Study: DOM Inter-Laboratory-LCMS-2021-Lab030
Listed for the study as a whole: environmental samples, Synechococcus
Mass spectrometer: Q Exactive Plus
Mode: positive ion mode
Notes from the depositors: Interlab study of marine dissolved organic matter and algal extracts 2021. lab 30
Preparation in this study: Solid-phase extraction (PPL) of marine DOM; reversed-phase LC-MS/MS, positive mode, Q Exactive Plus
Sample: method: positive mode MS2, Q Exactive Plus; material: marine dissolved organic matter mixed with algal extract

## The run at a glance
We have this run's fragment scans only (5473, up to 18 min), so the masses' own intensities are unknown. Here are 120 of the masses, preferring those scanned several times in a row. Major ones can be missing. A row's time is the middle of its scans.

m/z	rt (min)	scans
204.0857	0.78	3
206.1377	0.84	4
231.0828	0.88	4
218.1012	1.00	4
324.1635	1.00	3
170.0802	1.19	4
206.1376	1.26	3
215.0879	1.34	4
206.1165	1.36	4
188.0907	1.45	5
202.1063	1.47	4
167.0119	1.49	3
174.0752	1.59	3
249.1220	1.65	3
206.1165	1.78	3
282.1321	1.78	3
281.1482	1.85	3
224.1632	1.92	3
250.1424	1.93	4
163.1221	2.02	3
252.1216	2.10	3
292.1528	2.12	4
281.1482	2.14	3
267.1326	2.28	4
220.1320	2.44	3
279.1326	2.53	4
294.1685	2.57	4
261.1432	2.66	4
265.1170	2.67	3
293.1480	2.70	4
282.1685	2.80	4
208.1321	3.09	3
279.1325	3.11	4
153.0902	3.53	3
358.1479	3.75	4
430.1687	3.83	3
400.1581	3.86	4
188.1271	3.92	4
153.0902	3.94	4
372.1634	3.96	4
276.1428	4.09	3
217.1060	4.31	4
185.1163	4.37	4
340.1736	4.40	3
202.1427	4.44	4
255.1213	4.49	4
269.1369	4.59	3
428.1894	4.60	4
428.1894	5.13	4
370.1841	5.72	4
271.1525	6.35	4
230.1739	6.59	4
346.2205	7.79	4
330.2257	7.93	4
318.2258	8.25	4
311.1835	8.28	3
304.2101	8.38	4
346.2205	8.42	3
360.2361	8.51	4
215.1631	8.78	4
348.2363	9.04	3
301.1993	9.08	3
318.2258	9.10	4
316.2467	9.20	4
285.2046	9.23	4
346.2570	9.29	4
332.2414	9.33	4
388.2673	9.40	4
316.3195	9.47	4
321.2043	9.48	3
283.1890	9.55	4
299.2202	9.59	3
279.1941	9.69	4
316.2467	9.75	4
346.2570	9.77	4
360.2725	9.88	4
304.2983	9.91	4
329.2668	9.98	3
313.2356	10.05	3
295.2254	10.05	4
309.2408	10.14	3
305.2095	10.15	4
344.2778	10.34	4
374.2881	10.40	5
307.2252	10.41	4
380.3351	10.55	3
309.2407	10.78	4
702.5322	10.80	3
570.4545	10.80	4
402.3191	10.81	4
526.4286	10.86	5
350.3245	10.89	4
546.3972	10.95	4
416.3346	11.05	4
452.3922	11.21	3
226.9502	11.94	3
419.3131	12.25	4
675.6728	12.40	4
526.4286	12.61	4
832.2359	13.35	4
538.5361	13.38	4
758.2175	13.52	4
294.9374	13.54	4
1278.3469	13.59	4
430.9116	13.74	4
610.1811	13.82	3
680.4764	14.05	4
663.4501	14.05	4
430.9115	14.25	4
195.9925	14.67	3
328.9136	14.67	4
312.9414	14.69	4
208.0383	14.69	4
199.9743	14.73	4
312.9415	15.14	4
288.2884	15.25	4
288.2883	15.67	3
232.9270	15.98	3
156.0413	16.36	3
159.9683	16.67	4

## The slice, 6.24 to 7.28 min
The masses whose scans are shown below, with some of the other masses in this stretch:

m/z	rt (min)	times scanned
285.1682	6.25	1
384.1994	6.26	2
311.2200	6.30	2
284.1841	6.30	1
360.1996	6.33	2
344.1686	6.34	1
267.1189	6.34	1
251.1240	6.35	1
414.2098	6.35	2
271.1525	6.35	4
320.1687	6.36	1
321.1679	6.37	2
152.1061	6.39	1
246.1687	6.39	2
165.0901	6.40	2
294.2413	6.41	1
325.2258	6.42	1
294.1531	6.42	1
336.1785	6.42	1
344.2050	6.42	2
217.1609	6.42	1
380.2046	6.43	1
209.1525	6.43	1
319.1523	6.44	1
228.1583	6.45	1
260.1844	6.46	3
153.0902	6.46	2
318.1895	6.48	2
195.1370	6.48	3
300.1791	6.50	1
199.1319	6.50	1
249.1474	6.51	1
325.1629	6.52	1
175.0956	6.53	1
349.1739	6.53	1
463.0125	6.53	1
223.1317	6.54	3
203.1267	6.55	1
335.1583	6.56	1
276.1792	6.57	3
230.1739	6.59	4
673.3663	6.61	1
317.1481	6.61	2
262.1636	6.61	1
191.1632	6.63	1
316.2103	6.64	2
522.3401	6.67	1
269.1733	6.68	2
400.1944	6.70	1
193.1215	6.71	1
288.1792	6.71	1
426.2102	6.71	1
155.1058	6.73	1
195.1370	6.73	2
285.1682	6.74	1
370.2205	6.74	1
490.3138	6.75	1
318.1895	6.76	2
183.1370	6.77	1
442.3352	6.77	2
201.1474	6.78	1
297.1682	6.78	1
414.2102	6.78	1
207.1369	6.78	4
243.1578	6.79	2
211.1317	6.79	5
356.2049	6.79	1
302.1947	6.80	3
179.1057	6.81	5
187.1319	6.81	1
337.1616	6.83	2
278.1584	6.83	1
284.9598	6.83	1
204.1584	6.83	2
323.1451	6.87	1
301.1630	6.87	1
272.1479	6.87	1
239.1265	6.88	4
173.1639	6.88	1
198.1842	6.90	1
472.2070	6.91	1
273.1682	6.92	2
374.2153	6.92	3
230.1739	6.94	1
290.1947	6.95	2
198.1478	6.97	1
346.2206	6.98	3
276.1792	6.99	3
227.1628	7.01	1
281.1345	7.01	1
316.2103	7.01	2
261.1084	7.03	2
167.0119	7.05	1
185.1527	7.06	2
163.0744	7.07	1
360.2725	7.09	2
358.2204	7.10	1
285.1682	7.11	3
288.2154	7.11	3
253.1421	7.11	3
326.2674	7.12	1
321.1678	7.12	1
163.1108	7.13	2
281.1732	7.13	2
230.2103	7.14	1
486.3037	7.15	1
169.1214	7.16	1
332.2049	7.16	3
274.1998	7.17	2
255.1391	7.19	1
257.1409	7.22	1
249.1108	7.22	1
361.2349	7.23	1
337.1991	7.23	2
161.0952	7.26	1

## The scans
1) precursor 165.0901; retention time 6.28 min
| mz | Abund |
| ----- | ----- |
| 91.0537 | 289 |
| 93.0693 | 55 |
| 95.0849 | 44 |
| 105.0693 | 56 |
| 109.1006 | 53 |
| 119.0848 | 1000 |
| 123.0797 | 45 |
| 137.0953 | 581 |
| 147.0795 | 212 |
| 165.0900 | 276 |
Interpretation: Ion formula C10H13O2+; adduct and structure open.

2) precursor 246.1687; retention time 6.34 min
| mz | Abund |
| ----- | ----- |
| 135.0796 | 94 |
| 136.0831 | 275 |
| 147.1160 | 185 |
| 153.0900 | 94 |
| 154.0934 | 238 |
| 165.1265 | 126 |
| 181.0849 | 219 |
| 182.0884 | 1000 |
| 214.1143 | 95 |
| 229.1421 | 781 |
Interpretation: Losses from the precursor: NH3 to 229.1421. C12H24NO4+; most likely C12H20O4 as [M+NH4]+. No structure assigned. Some main peaks are unassigned, so the spectrum may be mixed.

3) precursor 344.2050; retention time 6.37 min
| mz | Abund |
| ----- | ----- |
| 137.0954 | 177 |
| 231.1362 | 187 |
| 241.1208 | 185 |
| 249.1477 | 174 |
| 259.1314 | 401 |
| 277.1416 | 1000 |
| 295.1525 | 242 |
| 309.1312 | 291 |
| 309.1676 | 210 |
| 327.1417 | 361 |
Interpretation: C17H30NO6+; most likely C17H26O6 as [M+NH4]+. No structure assigned.

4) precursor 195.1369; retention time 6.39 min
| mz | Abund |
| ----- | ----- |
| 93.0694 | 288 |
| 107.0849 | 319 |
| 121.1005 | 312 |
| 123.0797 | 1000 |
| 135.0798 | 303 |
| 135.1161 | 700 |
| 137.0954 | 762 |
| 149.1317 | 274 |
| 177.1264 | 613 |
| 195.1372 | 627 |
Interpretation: Ion formula C12H19O2+; adduct and structure open.

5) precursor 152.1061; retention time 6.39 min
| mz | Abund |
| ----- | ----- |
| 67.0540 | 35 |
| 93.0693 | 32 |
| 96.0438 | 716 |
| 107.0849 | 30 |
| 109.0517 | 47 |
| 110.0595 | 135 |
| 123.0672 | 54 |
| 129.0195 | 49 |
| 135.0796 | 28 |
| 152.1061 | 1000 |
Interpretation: Losses from the precursor: C3H6 to 110.0595, C4H8 to 96.0438. C9H14NO+; most likely C9H13NO as [M+H]+. No structure assigned.

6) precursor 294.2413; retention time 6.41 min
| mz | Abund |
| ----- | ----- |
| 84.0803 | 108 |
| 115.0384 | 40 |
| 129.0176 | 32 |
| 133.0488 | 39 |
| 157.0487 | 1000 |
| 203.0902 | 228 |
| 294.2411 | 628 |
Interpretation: Fragments with one fitting formula: 84.0803 C5H10N+.

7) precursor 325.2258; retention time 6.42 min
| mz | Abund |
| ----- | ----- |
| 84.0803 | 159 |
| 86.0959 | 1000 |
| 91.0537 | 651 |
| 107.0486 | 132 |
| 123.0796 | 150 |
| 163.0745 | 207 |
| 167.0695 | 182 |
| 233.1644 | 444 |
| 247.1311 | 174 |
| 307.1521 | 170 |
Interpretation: Ion formula C21H29N2O+; adduct and structure open. Class: Carboxylic acids and derivatives.

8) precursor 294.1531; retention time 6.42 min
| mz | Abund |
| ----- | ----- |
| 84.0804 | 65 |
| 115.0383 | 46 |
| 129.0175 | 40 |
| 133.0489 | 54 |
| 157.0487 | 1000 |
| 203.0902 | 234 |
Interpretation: Ion formula C12H24NO7+; adduct and structure open. Class: Carboxylic acids and derivatives.

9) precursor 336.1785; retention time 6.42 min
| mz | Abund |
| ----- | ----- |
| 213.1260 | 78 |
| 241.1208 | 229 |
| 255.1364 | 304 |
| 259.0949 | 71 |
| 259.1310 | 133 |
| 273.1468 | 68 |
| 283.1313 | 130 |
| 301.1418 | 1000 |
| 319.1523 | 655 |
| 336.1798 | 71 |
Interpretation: C18H26NO5+; most likely C18H22O5 as [M+NH4]+. No structure assigned.

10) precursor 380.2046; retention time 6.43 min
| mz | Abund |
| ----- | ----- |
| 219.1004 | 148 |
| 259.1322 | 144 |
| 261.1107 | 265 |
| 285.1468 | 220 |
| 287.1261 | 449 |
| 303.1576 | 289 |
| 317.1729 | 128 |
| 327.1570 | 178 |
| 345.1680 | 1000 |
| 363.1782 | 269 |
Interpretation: Ion formula C20H30NO6+; adduct and structure open.

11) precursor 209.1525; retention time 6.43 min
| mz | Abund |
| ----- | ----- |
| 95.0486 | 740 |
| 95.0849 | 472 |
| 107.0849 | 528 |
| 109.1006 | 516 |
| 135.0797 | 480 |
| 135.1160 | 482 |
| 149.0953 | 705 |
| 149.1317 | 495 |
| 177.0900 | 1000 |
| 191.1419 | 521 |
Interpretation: Losses from the precursor: H2O to 191.1419, C2H4O2 to 149.1317. Ion formula C13H21O2+; adduct and structure open.

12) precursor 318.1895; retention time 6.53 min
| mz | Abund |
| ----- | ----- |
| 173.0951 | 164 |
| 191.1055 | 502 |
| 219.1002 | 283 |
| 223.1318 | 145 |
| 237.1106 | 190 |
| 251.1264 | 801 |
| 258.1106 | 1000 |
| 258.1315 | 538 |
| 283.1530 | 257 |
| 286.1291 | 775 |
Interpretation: Losses from the precursor: H2O + NH3 to 283.1530. Ion formula C15H28NO6+; adduct and structure open.

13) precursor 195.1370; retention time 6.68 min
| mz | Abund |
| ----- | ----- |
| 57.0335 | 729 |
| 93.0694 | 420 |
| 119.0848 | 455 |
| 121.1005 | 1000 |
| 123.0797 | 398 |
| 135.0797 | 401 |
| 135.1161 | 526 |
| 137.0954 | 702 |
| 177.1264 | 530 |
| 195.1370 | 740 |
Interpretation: Ion formula C12H19O2+; adduct and structure open.

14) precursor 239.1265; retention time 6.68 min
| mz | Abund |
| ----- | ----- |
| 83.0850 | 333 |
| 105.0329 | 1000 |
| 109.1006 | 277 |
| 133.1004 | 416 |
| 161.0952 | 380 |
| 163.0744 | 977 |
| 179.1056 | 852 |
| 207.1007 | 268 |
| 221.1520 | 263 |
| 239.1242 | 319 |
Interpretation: Ion formula C13H19O4+; adduct and structure open. Class: Benzene and substituted derivatives.

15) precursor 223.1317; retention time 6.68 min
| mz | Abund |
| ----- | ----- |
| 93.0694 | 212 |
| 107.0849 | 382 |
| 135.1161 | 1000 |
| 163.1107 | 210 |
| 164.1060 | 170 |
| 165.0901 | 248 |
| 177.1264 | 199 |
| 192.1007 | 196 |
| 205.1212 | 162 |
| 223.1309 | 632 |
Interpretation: Ion formula C13H19O3+; adduct and structure open.

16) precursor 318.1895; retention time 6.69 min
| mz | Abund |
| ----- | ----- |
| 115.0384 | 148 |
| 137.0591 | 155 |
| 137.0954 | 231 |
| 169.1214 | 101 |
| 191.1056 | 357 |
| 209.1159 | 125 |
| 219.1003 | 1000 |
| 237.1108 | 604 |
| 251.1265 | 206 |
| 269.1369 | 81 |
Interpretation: Ion formula C15H28NO6+; adduct and structure open.

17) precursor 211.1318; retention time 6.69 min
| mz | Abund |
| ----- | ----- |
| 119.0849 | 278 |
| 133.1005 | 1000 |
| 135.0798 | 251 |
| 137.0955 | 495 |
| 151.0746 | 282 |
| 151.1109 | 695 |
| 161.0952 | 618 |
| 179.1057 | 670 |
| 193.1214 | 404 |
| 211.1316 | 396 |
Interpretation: Level 3: related to the [M+H]+ ion of Methyl jasmonate, CCC=CCC1C(=O)CCC1CC(=O)OC, with -CH2 (-14.0157 Da). Likely C12H18O3, observed as [M+H]+. Reads as one CH2 fewer (demethylated form or lower homolog). Treat the relationship as a lead only.

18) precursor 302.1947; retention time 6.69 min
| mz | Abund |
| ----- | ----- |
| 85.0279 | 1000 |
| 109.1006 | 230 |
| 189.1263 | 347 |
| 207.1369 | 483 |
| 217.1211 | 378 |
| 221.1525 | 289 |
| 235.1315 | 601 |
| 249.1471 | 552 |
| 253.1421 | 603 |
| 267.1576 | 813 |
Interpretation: [M+H]+ of CAR 8:1;O, C15H27NO5 (rule-based lipid annotation). Only the carbons, unsaturation and extra oxygens of the chain are known.

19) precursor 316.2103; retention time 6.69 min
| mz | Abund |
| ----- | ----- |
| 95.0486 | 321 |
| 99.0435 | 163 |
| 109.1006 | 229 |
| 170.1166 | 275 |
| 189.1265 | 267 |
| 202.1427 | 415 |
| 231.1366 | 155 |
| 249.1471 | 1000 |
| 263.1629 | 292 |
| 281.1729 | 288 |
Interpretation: Ion formula C16H30NO5+; adduct and structure open.

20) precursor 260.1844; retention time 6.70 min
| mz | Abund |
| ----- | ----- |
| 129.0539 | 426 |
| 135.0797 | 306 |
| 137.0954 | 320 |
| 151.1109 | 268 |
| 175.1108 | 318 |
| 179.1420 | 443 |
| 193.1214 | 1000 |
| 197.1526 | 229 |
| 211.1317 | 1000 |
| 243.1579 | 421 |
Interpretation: Ion formula C13H26NO4+; adduct and structure open.

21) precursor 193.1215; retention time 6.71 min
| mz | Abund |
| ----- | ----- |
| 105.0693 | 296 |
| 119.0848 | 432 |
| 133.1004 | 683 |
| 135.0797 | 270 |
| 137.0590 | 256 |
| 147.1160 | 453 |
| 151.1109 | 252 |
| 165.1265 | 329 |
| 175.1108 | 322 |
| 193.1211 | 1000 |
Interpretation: Ion formula C12H17O2+; adduct and structure open.

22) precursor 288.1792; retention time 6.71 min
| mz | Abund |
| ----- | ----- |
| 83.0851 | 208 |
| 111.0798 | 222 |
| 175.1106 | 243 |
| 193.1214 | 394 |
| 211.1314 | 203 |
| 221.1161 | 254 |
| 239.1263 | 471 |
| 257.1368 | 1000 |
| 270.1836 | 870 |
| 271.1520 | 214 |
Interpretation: C14H26NO5+; most likely C14H22O5 as [M+NH4]+. No structure assigned.

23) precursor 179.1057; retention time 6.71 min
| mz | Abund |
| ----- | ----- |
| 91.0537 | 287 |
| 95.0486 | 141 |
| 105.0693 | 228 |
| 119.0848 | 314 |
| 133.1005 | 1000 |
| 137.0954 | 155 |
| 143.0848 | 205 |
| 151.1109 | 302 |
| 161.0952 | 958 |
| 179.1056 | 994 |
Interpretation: Ion formula C11H15O2+; adduct and structure open.

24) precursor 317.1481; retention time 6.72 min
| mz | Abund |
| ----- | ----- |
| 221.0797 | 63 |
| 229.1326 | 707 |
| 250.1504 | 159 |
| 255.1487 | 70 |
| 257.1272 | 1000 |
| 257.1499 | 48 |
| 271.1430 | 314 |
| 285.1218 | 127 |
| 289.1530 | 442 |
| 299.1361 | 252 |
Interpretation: Ion formula C17H21N2O4+; adduct and structure open.

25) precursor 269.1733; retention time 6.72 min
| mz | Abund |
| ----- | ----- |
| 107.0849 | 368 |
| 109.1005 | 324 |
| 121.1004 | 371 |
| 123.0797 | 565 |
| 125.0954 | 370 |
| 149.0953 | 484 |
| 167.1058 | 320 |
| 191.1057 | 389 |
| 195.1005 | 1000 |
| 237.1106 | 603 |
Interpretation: Ion formula C15H25O4+; adduct and structure open.

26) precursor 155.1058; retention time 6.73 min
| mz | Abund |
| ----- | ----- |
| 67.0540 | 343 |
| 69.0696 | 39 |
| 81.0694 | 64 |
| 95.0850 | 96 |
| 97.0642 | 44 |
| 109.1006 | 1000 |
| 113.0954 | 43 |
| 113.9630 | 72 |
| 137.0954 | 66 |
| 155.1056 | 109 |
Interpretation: Ion formula C9H15O2+; adduct and structure open.

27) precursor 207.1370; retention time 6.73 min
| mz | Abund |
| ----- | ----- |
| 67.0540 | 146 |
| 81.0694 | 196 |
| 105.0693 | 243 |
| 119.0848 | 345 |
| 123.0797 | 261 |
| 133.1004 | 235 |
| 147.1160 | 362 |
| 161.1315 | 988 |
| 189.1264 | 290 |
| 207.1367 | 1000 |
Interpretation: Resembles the [M+H-H2O]+ spectrum of 5-(6-Methyl-6-hydroxyheptyl)furan-2(5H)-one (CC(C)(O)CCCCCC1C=CC(=O)O1, m/z 195.1380); the precursor differs by +C. That gives C13H19O2+. The scaffold is a hypothesis.

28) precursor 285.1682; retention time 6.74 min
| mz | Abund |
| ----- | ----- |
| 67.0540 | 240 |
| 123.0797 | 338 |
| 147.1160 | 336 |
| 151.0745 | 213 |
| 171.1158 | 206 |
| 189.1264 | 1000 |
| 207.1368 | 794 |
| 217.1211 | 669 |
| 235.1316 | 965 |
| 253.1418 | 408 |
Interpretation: Ion formula C15H25O5+; adduct and structure open.

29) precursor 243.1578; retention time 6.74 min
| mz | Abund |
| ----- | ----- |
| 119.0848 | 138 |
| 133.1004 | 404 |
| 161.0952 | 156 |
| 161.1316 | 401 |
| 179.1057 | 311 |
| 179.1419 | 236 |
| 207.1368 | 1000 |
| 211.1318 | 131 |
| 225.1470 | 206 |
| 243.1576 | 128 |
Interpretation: Ion formula C13H23O4+; adduct and structure open.

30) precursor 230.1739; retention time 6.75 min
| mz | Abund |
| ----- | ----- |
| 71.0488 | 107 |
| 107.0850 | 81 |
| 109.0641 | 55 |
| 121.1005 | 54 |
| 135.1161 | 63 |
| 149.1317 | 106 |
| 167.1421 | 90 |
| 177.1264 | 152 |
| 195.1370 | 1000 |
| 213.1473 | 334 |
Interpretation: C12H24NO3+; most likely C12H20O3 as [M+NH4]+. No structure assigned.

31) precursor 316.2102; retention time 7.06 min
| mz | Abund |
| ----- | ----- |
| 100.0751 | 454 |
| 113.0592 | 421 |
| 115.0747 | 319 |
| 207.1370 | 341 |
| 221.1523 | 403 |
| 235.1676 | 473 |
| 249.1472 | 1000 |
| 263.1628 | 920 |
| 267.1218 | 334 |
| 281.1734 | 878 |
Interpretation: Ion formula C16H30NO5+; adduct and structure open.

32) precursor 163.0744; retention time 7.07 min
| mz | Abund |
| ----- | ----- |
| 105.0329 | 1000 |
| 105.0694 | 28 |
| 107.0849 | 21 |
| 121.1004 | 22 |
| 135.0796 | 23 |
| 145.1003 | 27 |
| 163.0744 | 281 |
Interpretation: Ion formula C10H11O2+; adduct and structure open.

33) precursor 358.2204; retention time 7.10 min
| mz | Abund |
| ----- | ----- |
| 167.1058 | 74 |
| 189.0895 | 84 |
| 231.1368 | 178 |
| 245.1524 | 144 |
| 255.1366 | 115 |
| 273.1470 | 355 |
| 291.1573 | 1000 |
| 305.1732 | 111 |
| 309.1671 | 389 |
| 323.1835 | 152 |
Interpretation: Ion formula C18H32NO6+; adduct and structure open.

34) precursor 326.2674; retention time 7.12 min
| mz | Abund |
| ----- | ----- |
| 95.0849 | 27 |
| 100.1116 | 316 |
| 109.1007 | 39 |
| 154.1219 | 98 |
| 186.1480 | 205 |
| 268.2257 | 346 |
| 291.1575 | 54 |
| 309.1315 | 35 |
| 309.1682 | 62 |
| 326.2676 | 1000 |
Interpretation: Ion formula C19H36NO3+; adduct and structure open.

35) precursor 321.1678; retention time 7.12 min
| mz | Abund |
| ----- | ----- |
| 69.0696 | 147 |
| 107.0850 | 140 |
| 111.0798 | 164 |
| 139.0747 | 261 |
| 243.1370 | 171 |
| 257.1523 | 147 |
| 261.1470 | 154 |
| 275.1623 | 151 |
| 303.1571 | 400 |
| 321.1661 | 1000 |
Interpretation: Ion formula C18H25O5+; adduct and structure open.

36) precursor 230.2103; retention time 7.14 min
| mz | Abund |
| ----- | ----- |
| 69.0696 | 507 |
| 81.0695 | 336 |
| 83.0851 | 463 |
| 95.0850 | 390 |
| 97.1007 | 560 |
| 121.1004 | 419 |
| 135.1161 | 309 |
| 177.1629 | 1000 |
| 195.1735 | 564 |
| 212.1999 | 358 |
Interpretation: Ion formula C13H28NO2+; adduct and structure open. Class: Fatty Acyls.

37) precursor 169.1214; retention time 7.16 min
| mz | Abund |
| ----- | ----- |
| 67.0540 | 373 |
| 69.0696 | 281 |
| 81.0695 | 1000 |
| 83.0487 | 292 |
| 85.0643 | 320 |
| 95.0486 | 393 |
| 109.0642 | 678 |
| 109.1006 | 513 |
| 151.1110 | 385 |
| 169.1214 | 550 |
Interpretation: Ion formula C10H17O2+; adduct and structure open.

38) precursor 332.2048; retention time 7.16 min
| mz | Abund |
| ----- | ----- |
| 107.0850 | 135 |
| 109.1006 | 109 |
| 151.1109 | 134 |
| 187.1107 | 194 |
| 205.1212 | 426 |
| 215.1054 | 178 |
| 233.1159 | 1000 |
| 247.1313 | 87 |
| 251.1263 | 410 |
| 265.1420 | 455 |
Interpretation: C16H30NO6+; most likely C16H26O6 as [M+NH4]+. No structure assigned.

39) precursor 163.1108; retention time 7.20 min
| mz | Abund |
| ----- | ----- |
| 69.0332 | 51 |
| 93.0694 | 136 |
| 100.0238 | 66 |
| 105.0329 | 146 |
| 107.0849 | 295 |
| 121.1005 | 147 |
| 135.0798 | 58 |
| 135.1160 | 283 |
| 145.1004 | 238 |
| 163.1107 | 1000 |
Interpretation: Ion formula C11H15O+; adduct and structure open.

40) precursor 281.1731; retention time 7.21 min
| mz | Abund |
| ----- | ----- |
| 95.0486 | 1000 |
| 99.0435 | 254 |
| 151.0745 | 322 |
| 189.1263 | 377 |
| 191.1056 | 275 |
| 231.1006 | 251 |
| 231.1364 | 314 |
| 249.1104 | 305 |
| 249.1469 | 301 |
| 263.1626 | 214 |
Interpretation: Ion formula C16H25O4+; adduct and structure open.

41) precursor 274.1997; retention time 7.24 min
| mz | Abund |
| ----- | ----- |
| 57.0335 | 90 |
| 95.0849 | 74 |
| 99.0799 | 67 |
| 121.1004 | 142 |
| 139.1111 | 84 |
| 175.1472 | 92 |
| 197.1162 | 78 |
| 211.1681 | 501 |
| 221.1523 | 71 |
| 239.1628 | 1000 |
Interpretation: C14H28NO4+; most likely C14H24O4 as [M+NH4]+. No structure assigned.

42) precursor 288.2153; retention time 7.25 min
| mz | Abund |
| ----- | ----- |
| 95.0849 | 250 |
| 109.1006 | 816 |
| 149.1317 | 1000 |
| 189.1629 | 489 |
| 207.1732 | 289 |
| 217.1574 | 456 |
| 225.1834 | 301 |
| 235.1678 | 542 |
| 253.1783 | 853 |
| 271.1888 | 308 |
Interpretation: C15H30NO4+; most likely C15H26O4 as [M+NH4]+. No structure assigned.

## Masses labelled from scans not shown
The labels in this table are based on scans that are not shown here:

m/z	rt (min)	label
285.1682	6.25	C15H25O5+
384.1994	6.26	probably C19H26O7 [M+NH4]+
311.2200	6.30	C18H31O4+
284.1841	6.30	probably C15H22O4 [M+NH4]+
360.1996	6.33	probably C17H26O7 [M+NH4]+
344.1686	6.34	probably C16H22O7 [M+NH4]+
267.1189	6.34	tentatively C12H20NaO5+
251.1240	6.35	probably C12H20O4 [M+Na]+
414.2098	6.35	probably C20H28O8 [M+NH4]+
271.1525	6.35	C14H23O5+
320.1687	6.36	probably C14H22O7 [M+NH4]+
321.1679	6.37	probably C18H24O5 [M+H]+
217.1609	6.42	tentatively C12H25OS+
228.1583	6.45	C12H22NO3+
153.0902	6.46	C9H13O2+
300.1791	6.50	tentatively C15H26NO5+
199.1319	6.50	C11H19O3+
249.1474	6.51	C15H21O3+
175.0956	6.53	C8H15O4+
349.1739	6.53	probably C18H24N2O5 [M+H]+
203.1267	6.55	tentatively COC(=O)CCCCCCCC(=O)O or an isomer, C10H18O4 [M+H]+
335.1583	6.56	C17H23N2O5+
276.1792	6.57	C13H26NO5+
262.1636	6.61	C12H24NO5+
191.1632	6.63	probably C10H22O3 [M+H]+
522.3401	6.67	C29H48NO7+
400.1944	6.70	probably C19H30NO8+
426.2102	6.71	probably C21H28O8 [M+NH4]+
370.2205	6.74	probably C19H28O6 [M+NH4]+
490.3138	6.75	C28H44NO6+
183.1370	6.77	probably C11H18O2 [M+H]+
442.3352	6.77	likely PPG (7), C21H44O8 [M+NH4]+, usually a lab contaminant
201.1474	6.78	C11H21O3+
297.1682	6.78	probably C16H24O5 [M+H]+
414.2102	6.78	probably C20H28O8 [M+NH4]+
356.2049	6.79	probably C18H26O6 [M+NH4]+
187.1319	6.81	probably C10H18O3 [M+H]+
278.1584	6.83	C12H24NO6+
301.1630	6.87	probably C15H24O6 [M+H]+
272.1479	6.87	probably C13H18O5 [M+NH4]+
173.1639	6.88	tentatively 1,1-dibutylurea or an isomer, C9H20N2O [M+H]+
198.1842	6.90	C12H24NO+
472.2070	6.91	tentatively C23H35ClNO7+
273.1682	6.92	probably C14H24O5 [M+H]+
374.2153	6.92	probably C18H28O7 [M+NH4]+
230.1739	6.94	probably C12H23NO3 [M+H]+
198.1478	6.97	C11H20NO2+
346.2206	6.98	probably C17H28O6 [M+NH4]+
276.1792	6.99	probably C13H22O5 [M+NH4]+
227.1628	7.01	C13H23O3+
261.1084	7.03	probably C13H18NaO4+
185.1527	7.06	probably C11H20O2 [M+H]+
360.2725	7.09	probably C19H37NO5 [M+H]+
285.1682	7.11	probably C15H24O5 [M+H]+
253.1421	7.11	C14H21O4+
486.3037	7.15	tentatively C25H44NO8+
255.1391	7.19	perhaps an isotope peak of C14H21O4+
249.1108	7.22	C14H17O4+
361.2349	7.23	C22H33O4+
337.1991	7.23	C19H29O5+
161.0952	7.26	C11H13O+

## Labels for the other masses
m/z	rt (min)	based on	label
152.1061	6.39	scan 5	probably C9H13NO [M+H]+
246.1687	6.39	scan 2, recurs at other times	probably C12H20O4 [M+NH4]+ (the spectrum may be mixed) (perhaps background, or a peak's tail)
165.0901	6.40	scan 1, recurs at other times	C10H13O2+ (perhaps background, or a peak's tail)
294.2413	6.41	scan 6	unknown
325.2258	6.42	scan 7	C21H29N2O+
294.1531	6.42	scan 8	C12H24NO7+
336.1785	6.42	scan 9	probably C18H22O5 [M+NH4]+
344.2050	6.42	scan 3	probably C17H26O6 [M+NH4]+
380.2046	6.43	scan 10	C20H30NO6+
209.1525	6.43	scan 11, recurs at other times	C13H21O2+ (perhaps background, or a peak's tail)
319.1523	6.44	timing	probably [M+H]+ of the molecule that gives 336.1785 (C18H22O5)
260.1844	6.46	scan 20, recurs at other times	C13H26NO4+ (perhaps background, or a peak's tail)
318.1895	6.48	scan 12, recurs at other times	C15H28NO6+ (perhaps background, or a peak's tail)
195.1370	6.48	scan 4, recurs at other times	C12H19O2+ (perhaps background, or a peak's tail)
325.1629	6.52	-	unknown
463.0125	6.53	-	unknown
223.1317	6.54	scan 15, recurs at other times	C13H19O3+ (perhaps background, or a peak's tail)
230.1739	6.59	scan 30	probably C12H20O3 [M+NH4]+
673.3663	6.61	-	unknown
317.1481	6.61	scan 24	C17H21N2O4+
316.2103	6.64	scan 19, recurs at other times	C16H30NO5+ (perhaps background, or a peak's tail)
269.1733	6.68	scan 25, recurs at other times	C15H25O4+ (perhaps background, or a peak's tail)
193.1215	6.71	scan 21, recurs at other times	C12H17O2+ (perhaps background, or a peak's tail)
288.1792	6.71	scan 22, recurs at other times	probably C14H22O5 [M+NH4]+ (perhaps background, or a peak's tail)
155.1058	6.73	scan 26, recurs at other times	C9H15O2+ (perhaps background, or a peak's tail)
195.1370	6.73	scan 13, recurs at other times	C12H19O2+ (perhaps background, or a peak's tail)
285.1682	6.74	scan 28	C15H25O5+
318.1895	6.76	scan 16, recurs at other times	C15H28NO6+ (perhaps background, or a peak's tail)
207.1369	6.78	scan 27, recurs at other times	C13H19O2+ (perhaps background, or a peak's tail)
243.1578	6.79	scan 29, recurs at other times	C13H23O4+ (perhaps background, or a peak's tail)
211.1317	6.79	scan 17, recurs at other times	probably C12H18O3 [M+H]+ (perhaps background, or a peak's tail)
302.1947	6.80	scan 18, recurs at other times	CAR 8:1;O, C15H27NO5 [M+H]+ (perhaps background, or a peak's tail)
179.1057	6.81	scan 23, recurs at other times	C11H15O2+ (perhaps background, or a peak's tail)
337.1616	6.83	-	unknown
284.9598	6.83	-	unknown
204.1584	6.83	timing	probably [M+NH4]+ of the molecule that gives 187.1319 (C10H18O3)
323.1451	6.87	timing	probably [M+Na]+ of the molecule that gives 301.1630 (C15H24O6)
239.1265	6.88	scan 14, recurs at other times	C13H19O4+ (perhaps background, or a peak's tail)
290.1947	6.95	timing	probably [M+NH4]+ of the molecule that gives 273.1682 (C14H24O5)
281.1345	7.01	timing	probably [M+Na]+ of the molecule that gives 276.1792 (C13H22O5)
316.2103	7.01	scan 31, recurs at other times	C16H30NO5+ (perhaps background, or a peak's tail)
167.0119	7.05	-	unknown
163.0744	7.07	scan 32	C10H11O2+
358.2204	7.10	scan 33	C18H32NO6+
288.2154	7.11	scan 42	probably C15H26O4 [M+NH4]+
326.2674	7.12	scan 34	C19H36NO3+
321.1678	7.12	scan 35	C18H25O5+
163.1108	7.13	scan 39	C11H15O+
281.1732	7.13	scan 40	C16H25O4+
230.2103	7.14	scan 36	C13H28NO2+
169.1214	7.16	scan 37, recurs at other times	C10H17O2+ (perhaps background, or a peak's tail)
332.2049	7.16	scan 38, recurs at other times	probably C16H26O6 [M+NH4]+ (perhaps background, or a peak's tail)
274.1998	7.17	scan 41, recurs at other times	probably C14H24O4 [M+NH4]+ (perhaps background, or a peak's tail)
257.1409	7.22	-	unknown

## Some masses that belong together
- At 6.42 min, 2 masses probably come from one molecule, C18H22O5: 336.1785 [M+NH4]+ and 319.1523 [M+H]+.
- At 6.81 min, 2 masses probably come from one molecule, C10H18O3: 187.1319 [M+H]+ and 204.1584 [M+NH4]+.
- At 6.87 min, 2 masses probably come from one molecule, C15H24O6: 301.1630 [M+H]+ and 323.1451 [M+Na]+.
- At 6.92 min, 2 masses probably come from one molecule, C14H24O5: 273.1682 [M+H]+ and 290.1947 [M+NH4]+.
- At 6.99 min, 2 masses probably come from one molecule, C13H22O5: 276.1792 [M+NH4]+ and 281.1345 [M+Na]+.